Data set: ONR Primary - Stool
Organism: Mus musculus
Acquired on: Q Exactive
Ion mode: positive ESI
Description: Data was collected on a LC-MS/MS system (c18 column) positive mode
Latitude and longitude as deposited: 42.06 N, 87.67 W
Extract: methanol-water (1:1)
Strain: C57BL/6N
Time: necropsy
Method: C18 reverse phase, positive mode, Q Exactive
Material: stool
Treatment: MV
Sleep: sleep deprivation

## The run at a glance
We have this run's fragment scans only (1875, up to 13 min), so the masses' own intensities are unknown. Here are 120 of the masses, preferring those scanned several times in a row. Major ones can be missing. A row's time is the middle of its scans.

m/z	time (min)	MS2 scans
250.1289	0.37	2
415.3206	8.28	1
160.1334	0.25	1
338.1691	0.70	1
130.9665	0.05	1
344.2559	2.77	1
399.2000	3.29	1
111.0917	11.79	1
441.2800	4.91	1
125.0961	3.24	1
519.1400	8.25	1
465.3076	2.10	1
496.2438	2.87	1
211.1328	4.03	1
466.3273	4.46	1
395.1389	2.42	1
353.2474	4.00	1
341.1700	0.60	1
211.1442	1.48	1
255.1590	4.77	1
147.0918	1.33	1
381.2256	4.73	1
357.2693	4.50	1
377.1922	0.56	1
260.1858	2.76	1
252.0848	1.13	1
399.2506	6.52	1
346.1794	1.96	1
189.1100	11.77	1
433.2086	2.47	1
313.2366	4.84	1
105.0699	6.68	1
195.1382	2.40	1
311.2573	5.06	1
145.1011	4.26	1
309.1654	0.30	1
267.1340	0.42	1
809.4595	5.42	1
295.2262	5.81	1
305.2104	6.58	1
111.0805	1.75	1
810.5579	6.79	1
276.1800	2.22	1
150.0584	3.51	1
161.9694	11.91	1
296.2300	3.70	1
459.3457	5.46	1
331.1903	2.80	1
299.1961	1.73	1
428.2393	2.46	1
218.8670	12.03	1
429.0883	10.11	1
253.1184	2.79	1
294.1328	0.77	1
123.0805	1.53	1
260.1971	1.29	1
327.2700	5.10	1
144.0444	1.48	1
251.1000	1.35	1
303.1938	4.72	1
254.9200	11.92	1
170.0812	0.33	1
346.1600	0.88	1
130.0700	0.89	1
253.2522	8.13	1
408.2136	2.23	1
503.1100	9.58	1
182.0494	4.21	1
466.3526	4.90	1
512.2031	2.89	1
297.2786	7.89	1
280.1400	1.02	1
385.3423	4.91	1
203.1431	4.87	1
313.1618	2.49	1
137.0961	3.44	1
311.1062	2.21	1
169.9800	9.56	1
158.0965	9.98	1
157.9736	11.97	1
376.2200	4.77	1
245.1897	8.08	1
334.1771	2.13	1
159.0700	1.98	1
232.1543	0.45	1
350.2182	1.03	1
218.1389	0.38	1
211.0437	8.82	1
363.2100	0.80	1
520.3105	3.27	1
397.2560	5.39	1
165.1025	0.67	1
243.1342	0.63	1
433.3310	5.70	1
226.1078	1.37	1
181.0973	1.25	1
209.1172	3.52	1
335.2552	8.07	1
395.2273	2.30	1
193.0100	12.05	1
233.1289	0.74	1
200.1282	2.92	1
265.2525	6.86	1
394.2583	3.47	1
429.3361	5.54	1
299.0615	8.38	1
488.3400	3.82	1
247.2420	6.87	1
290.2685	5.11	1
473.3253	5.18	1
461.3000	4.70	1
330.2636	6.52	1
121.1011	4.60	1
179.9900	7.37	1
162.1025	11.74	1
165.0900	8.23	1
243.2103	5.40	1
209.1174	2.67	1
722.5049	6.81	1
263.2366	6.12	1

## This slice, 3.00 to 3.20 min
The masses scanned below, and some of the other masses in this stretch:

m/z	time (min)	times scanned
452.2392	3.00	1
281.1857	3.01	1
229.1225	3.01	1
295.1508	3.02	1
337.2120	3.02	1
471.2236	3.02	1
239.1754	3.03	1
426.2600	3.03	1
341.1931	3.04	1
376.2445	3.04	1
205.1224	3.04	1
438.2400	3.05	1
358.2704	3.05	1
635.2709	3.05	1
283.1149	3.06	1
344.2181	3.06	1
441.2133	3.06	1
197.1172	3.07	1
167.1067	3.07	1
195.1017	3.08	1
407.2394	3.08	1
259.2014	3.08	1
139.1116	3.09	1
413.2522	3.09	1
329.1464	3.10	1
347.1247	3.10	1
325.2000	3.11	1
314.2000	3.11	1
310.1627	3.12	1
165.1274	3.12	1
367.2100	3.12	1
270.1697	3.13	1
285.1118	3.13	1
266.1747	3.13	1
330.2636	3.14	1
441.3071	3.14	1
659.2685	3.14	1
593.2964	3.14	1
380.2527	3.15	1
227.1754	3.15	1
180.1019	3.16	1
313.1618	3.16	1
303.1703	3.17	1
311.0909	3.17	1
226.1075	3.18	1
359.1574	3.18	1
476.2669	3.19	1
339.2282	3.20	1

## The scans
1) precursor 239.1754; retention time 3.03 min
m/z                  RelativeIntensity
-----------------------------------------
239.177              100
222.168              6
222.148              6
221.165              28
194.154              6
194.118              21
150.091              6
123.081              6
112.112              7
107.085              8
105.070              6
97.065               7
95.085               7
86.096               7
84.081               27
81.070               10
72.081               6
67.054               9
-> Composition C13H23N2O2+; not identified further.
Fragment ions: 239.177 C13H23N2O2+ (precursor); 222.148 C13H20NO2+ loss of NH3; 221.165 C13H21N2O+ loss of H2O; 194.154 C12H20NO+ loss of CH3NO; 194.118 C11H16NO2+ loss of C2H7N; 150.091 C9H12NO+ loss of C4H11NO; 123.081 C8H11O+ loss of C5H12N2O; 112.112 C7H14N+ loss of C6H9NO2; 107.085 C8H11+ loss of C5H12N2O2; 105.070 C8H9+ loss of C5H14N2O2; 97.065 C6H9O+ loss of C7H14N2O; 95.085 C7H11+ loss of C6H12N2O2; 86.096 C5H12N+ loss of C8H11NO2; 84.081 C5H10N+ loss of C8H13NO2; 81.070 C6H9+ loss of C7H14N2O2; 72.081 C4H10N+ loss of C9H13NO2; 67.054 C5H7+ loss of C8H16N2O2

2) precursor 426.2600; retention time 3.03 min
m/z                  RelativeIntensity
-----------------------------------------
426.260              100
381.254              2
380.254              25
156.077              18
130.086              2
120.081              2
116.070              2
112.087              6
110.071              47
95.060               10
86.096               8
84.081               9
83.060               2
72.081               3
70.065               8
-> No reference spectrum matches. Formula candidates: C21H36N3O6+, score 0.89. If right, neutral C21H35N3O6, [M+H]+. Under C21H36N3O6+: fragments: 380.254 C20H34N3O4+, 156.077 C6H10N3O2+, 130.086 C6H12NO2+, 120.081 C8H10N+, 116.070 C5H10NO2+, 112.087 C5H10N3+, 110.071 C5H8N3+, 95.060 C5H7N2+, 86.096 C5H12N+, 84.081 C5H10N+, 83.060 C4H7N2+, 72.081 C4H10N+, 70.065 C4H8N+. Neutral losses: CH2O2 to 380.254.

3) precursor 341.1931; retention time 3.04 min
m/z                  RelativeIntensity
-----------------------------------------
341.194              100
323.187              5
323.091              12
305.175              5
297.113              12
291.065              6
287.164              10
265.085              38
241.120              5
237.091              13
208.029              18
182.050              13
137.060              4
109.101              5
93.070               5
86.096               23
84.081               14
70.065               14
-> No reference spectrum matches. No confident formula. Small ions: 109.101 C8H13+, 93.070 C7H9+, 86.096 C5H12N+, 84.081 C5H10N+, 70.065 C4H8N+. Often a marker: 86.096 (leucine or isoleucine immonium), 84.081 (lysine or pipecolate immonium), 70.065 (proline immonium); isomers are possible.

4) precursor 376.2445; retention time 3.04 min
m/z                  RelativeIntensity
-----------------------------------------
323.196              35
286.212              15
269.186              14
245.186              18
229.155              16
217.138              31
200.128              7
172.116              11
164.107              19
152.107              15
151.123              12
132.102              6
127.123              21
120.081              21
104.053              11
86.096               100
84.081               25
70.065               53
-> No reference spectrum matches. Formula candidates: C17H34N3O6+, score 0.28. Small ions: 164.107 C10H14NO+, 152.107 C9H14NO+, 151.123 C9H15N2+, 132.102 C6H14NO2+, 127.123 C7H15N2+, 120.081 C8H10N+, 86.096 C5H12N+, 84.081 C5H10N+, 70.065 C4H8N+. Often a marker: 120.081 (phenylalanine immonium), 86.096 (leucine or isoleucine immonium), 84.081 (lysine or pipecolate immonium); isomers are possible.

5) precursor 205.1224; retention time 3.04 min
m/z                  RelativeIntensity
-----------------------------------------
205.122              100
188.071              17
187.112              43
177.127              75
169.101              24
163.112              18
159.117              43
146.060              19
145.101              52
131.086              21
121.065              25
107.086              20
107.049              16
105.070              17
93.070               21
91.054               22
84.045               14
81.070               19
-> Composition C13H17O2+; not identified further.
Fragment ions: 205.122 C13H17O2+ (precursor); 187.112 C13H15O+ loss of H2O; 177.127 C12H17O+ loss of CO; 169.101 C13H13+ loss of 2 H2O; 163.112 C11H15O+ loss of C2H2O; 159.117 C12H15+ loss of CH2O2; 145.101 C11H13+ loss of C2H4O2; 131.086 C10H11+ loss of C3H6O2; 121.065 C8H9O+ loss of C5H8O; 107.086 C8H11+ loss of C5H6O2; 107.049 C7H7O+ loss of C6H10O; 105.070 C8H9+ loss of C5H8O2; 93.070 C7H9+ loss of C6H8O2; 91.054 C7H7+ loss of C6H10O2; 81.070 C6H9+ loss of C7H8O2

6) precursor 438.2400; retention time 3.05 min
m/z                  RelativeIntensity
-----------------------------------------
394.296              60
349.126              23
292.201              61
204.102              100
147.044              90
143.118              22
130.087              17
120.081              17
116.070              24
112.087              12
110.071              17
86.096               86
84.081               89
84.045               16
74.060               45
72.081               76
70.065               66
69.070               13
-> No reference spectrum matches. No confident formula. Small ions: 143.118 C7H15N2O+, 130.087 C6H12NO2+, 120.081 C8H10N+, 116.070 C5H10NO2+, 112.087 C5H10N3+, 110.071 C5H8N3+, 86.096 C5H12N+, 84.081 C5H10N+, 84.045 C4H6NO+, 74.060 C3H8NO+, 72.081 C4H10N+, 70.065 C4H8N+, 69.070 C5H9+. Often a marker: 120.081 (phenylalanine immonium), 110.071 (histidine immonium), 86.096 (leucine or isoleucine immonium); isomers are possible.

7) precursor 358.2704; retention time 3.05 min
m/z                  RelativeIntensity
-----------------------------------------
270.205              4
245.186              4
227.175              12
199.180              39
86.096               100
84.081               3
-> Ion C18H36N3O4+, likely [M+H]+ of C18H35N3O4; structure open.
Chance of each structure for C18H35N3O4 [M+H]+: Leu-leu-leu, CC(C)CC(N)C(=O)NC(CC(C)C)C(=O)NC(CC(C)C)C(=O)O, p=0.15; Ile-Ile-Ile, CCC(C)C(N)C(=O)NC(C(=O)NC(C(=O)O)C(C)CC)C(C)CC, p=0.04; other, p=0.81
Fragment ions: 270.205 C15H28NO3+ loss of C3H8N2O; 245.186 C12H25N2O3+ loss of C6H11NO; 227.175 C12H23N2O2+ loss of C6H13NO2; 199.180 C11H23N2O+ loss of C7H13NO3; 86.096 C5H12N+

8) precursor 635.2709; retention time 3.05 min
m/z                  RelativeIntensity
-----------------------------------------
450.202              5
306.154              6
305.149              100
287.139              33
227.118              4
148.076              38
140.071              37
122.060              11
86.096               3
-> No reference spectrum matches. No confident formula. Small ions: 140.071 C7H10NO2+, 122.060 C7H8NO+.

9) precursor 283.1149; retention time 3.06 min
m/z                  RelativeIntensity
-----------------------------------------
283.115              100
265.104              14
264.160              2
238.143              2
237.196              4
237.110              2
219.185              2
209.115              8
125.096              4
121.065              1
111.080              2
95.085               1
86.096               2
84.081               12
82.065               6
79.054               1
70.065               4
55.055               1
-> C10H15N6O4+ fits the precursor's mass; [M+H]+ of C10H14N6O4. Structure not assigned.
Fragment ions: 283.115 C10H15N6O4+ (precursor); 265.104 C10H13N6O3+ loss of H2O; 237.110 C9H13N6O2+ loss of CH2O2; 209.115 C8H13N6O+ loss of C2H2O3; 86.096 C5H12N+ loss of C5H3N5O4; 84.081 C5H10N+ loss of C5H5N5O4; 82.065 C5H8N+; 79.054 C6H7+; 70.065 C4H8N+; 55.055 C4H7+

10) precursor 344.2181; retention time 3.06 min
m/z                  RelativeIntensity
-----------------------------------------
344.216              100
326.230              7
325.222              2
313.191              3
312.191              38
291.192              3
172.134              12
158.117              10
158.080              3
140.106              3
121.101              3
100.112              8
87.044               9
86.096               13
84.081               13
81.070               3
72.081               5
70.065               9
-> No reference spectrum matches. Formula candidates: C16H30N3O5+, score 0.46. Small ions: 172.134 C9H18NO2+, 121.101 C9H13+, 100.112 C6H14N+, 87.044 C4H7O2+, 86.096 C5H12N+, 84.081 C5H10N+, 81.070 C6H9+, 72.081 C4H10N+, 70.065 C4H8N+. Often a marker: 86.096 (leucine or isoleucine immonium), 84.081 (lysine or pipecolate immonium), 70.065 (proline immonium); isomers are possible.

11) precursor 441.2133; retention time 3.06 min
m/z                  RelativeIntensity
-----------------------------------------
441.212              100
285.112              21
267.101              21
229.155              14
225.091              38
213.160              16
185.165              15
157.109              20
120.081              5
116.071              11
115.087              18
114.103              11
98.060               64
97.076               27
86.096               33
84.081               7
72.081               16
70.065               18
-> Ion C23H29N4O5+, likely [M+H]+ of C23H28N4O5; structure open.
Chance of each structure for C23H28N4O5 [M+H]+: N=C(N)NCCCCNC(=O)C1c2cc(CCC(=O)O)ccc2OC1c1ccc(O)cc1 (in silico), p=0.13; N=C(N)NCCCCNC(=O)C1C(c2ccc(O)cc2)C(C(=O)O)C1c1ccc(O)cc1 (in silico), p=0.03; other, p=0.84
Fragment ions: 441.212 C23H29N4O5+ (precursor); 285.112 C17H17O4+ loss of C6H12N4O; 267.101 C17H15O3+ loss of C6H14N4O2; 229.155 C11H21N2O3+; 225.091 C15H13O2+; 213.160 C11H21N2O2+; 185.165 C10H21N2O+; 157.109 C6H13N4O+; 120.081 C8H10N+; 116.071 C5H10NO2+; 115.087 C5H11N2O+; 114.103 C5H12N3+; 98.060 C5H8NO+; 97.076 C5H9N2+; 86.096 C5H12N+; 84.081 C5H10N+; 72.081 C4H10N+; 70.065 C4H8N+

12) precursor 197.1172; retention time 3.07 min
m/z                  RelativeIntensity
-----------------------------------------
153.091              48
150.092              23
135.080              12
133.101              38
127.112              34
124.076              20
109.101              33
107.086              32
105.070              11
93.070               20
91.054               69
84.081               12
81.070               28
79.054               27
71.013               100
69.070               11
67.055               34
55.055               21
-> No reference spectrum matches. No confident formula. Neutral losses: CH2O2 + H2O to 133.101. Small ions: 150.092 C9H12NO+, 135.080 C9H11O+, 133.101 C10H13+, 124.076 C7H10NO+, 109.101 C8H13+, 107.086 C8H11+, 105.070 C8H9+, 93.070 C7H9+, 91.054 C7H7+, 81.070 C6H9+, 79.054 C6H7+, 71.013 C3H3O2+, 69.070 C5H9+, 67.055 C5H7+, 55.055 C4H7+. Often a marker: 91.054 (benzyl or tropylium); isomers are possible.

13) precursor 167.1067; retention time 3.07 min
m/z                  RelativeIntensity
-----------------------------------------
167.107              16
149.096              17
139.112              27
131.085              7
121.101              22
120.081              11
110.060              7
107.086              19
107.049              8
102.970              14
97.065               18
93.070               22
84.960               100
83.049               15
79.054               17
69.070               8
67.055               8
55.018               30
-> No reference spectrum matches. No confident formula. Neutral losses: H2O to 149.096, CO to 139.112, CH2O2 to 121.101, C2H4O2 to 107.086. Small ions: 149.096 C10H13O+, 139.112 C9H15O+, 121.101 C9H13+, 120.081 C8H10N+, 110.060 C6H8NO+, 107.086 C8H11+, 107.049 C7H7O+, 97.065 C6H9O+, 93.070 C7H9+, 83.049 C5H7O+, 79.054 C6H7+, 69.070 C5H9+, 67.055 C5H7+, 55.018 C3H3O+.

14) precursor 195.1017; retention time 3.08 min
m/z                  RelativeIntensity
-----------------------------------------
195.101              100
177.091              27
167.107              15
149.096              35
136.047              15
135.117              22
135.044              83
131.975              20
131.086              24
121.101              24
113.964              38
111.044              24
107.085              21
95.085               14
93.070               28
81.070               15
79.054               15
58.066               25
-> Composition C11H15O3+; not identified further.
Fragment ions: 195.101 C11H15O3+ (precursor); 177.091 C11H13O2+ loss of H2O; 167.107 C10H15O2+ loss of CO; 149.096 C10H13O+ loss of CH2O2; 135.044 C8H7O2+ loss of C3H8O; 131.086 C10H11+ loss of CH2O2 + H2O; 121.101 C9H13+ loss of C2H2O3; 111.044 C6H7O2+ loss of C5H8O; 107.085 C8H11+ loss of C3H4O3; 95.085 C7H11+ loss of C4H4O3; 93.070 C7H9+ loss of C4H6O3; 81.070 C6H9+ loss of C5H6O3; 79.054 C6H7+ loss of C5H8O3

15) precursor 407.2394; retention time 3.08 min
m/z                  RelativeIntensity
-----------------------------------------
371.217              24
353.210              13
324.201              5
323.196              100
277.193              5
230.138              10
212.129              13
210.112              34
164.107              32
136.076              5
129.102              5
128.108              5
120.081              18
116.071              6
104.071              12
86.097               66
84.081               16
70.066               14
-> Tentative composition C18H35N2O8+.
Fragment ions: 371.217 C18H31N2O6+ loss of 2 H2O; 323.196 C17H27N2O4+; 230.138 C11H20NO4+ loss of C7H15NO4; 212.129 C11H18NO3+ loss of C7H17NO5; 210.112 C11H16NO3+; 164.107 C10H14NO+; 136.076 C8H10NO+; 129.102 C6H13N2O+; 128.108 C7H14NO+; 120.081 C8H10N+; 116.071 C5H10NO2+; 104.071 C4H10NO2+; 86.097 C5H12N+; 84.081 C5H10N+; 70.066 C4H8N+

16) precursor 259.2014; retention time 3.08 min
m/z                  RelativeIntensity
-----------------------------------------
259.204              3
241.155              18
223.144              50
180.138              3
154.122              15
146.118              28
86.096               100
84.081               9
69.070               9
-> [M+H]+ of C13H26N2O3; probably Leu-leu-ome, COC(=O)C(CC(C)C)NC(=O)C(N)CC(C)C or a near isomer. Likely class: Carboxylic acids and derivatives.
Chance of each structure for C13H26N2O3 [M+H]+: Leu-leu-ome, COC(=O)C(CC(C)C)NC(=O)C(N)CC(C)C, p=0.47; other, p=0.53
Fragment ions: 259.204 C13H27N2O3+ (precursor); 154.122 C9H16NO+ loss of C4H11NO2; 146.118 C7H16NO2+ loss of C6H11NO; 86.096 C5H12N+ loss of C8H15NO3; 84.081 C5H10N+ loss of C8H17NO3; 69.070 C5H9+ loss of C8H18N2O3

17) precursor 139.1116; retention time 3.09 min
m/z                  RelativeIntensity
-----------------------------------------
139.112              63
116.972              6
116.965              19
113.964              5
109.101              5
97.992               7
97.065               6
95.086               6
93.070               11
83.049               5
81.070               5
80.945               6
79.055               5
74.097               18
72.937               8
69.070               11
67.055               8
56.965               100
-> Composition C9H15O+; not identified further. Some main peaks are unassigned, so the spectrum may be mixed.

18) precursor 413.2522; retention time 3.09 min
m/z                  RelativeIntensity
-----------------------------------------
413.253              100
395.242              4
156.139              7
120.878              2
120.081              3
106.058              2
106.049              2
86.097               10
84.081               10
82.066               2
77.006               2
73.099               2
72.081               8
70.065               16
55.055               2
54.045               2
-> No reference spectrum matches. Formula candidates: C21H34N4NaO3+, score 0.11. Neutral losses: H2O to 395.242. Small ions: 156.139 C9H18NO+, 120.081 C8H10N+, 86.097 C5H12N+, 84.081 C5H10N+, 82.066 C5H8N+, 72.081 C4H10N+, 70.065 C4H8N+, 55.055 C4H7+. Often a marker: 120.081 (phenylalanine immonium), 86.097 (leucine or isoleucine immonium), 84.081 (lysine or pipecolate immonium); isomers are possible.

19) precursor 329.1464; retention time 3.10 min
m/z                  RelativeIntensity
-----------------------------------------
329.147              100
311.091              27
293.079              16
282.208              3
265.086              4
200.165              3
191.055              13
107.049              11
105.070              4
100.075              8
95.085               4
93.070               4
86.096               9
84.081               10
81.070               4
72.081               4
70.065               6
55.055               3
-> Tentative composition C16H22N2NaO4+. This ion alone may not settle the call.
Fragment ions: 329.147 C16H22N2NaO4+ (precursor); 191.055 C8H10NNaO3+•; 107.049 C7H7O+; 105.070 C8H9+; 100.075 C5H10NO+; 95.085 C7H11+; 93.070 C7H9+; 86.096 C5H12N+; 84.081 C5H10N+; 81.070 C6H9+; 72.081 C4H10N+; 70.065 C4H8N+; 55.055 C4H7+

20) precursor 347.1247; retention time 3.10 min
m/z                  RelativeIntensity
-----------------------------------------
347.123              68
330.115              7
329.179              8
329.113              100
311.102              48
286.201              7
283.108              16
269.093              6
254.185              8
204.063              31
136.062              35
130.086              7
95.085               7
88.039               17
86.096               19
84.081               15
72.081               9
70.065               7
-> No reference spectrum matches. No confident formula. Neutral losses: CH2O2 + H2O to 283.108. Small ions: 136.062 C5H6N5+, 130.086 C6H12NO2+, 95.085 C7H11+, 88.039 C3H6NO2+, 86.096 C5H12N+, 84.081 C5H10N+, 72.081 C4H10N+, 70.065 C4H8N+. Often a marker: 136.062 (protonated adenine), 86.096 (leucine or isoleucine immonium); isomers are possible.

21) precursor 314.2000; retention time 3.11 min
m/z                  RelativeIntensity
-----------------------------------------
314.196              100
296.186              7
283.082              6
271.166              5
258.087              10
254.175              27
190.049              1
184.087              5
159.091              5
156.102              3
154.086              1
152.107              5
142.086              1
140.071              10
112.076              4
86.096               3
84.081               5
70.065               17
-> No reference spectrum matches. No confident formula. Small ions: 152.107 C9H14NO+, 112.076 C6H10NO+, 86.096 C5H12N+, 84.081 C5H10N+, 70.065 C4H8N+. Often a marker: 84.081 (lysine or pipecolate immonium), 70.065 (proline immonium); isomers are possible.

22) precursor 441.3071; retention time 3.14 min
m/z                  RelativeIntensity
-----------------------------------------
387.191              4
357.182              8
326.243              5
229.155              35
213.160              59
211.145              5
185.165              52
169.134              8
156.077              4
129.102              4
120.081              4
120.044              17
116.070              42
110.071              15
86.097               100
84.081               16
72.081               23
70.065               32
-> Ion C22H41N4O5+, likely [M+H]+ of C22H40N4O5; structure open.
Fragment ions: 326.243 C17H32N3O3+ loss of C5H9NO2; 229.155 C11H21N2O3+; 213.160 C11H21N2O2+; 211.145 C11H19N2O2+; 185.165 C10H21N2O+; 169.134 C9H17N2O+; 120.081 C8H10N+; 120.044 C7H6NO+; 116.070 C5H10NO2+; 110.071 C5H8N3+; 86.097 C5H12N+; 84.081 C5H10N+; 72.081 C4H10N+; 70.065 C4H8N+

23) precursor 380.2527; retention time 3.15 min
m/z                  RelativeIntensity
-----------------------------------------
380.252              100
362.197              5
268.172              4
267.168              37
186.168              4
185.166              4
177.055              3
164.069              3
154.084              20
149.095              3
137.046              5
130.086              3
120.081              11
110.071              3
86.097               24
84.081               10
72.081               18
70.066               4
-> Ion C18H35N3NaO4+, likely [M+Na]+ of C18H35N3O4; structure open.
Fragment ions: 380.252 C18H35N3NaO4+ (precursor); 267.168 C12H24N2NaO3+ loss of C6H11NO; 185.166 C10H21N2O+ loss of C8H14NNaO3; 177.055 C10H9O3+; 164.069 C7H11NNaO2+; 154.084 C6H13NNaO2+; 130.086 C6H12NO2+; 120.081 C8H10N+; 110.071 C5H8N3+; 86.097 C5H12N+; 84.081 C5H10N+; 72.081 C4H10N+; 70.066 C4H8N+

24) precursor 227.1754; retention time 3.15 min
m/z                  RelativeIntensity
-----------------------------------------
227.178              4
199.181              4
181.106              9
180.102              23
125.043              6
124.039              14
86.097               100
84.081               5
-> Composition C12H23N2O2+; not identified further.
Chance of each structure: Leucylleucine, CC(C)CC(N)C(=O)NC(CC(C)C)C(=O)O as [M+H-H2O]+, p=0.13; Cyclo(L-leucyl-leucyl), CC(C)CC1NC(=O)C(CC(C)C)NC1=O as [M+H]+, p=0.13; other, p=0.74
Fragment ions: 227.178 C12H23N2O2+ (precursor); 199.181 C11H23N2O+ loss of CO; 124.039 C6H6NO2+; 86.097 C5H12N+ loss of C7H11NO2; 84.081 C5H10N+ loss of C7H13NO2

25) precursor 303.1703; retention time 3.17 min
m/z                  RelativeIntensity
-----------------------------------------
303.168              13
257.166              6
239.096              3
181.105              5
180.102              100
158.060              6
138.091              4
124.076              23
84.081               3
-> Tentative composition C17H23N2O3+.
Fragment ions: 303.168 C17H23N2O3+ (precursor); 257.166 C16H21N2O+ loss of CH2O2; 180.102 C10H14NO2+ loss of C7H9NO; 158.060 C10H8NO+ loss of C7H15NO2; 138.091 C8H12NO+ loss of C9H11NO2; 124.076 C7H10NO+ loss of C10H13NO2

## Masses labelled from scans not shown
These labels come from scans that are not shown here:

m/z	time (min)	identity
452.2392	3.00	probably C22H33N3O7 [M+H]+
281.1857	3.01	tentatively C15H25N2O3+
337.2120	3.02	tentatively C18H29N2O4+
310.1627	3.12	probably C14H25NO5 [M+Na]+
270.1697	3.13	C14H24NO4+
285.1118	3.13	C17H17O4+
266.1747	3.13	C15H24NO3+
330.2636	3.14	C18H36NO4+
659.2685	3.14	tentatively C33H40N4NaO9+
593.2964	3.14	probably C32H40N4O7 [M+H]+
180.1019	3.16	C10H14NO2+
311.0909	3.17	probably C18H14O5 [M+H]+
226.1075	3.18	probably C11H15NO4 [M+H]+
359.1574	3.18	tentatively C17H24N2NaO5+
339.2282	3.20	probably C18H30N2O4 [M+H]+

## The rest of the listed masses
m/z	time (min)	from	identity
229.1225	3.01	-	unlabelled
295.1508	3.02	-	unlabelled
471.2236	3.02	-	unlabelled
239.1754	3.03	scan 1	C13H23N2O2+
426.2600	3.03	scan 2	unlabelled
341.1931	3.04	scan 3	unlabelled
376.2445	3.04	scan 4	unlabelled
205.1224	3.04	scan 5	C13H17O2+
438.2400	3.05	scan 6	unlabelled
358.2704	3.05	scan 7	probably C18H35N3O4 [M+H]+
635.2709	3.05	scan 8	unlabelled
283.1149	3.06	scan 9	probably C10H14N6O4 [M+H]+
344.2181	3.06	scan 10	unlabelled
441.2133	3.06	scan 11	probably C23H28N4O5 [M+H]+
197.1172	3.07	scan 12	unlabelled
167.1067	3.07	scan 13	unlabelled
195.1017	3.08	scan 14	C11H15O3+
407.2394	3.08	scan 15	tentatively C18H35N2O8+
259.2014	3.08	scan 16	likely Leu-leu-ome or an isomer, C13H26N2O3 [M+H]+
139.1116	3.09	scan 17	probably C9H15O+ (the spectrum may be mixed)
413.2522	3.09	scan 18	unlabelled
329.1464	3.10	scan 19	tentatively C16H22N2NaO4+
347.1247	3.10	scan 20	unlabelled
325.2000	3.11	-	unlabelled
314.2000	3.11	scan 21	unlabelled
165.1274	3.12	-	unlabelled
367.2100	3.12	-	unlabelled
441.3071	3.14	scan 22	probably C22H40N4O5 [M+H]+
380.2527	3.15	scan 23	probably C18H35N3O4 [M+Na]+
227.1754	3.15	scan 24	C12H23N2O2+
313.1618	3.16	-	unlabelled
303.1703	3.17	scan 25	tentatively C17H23N2O3+
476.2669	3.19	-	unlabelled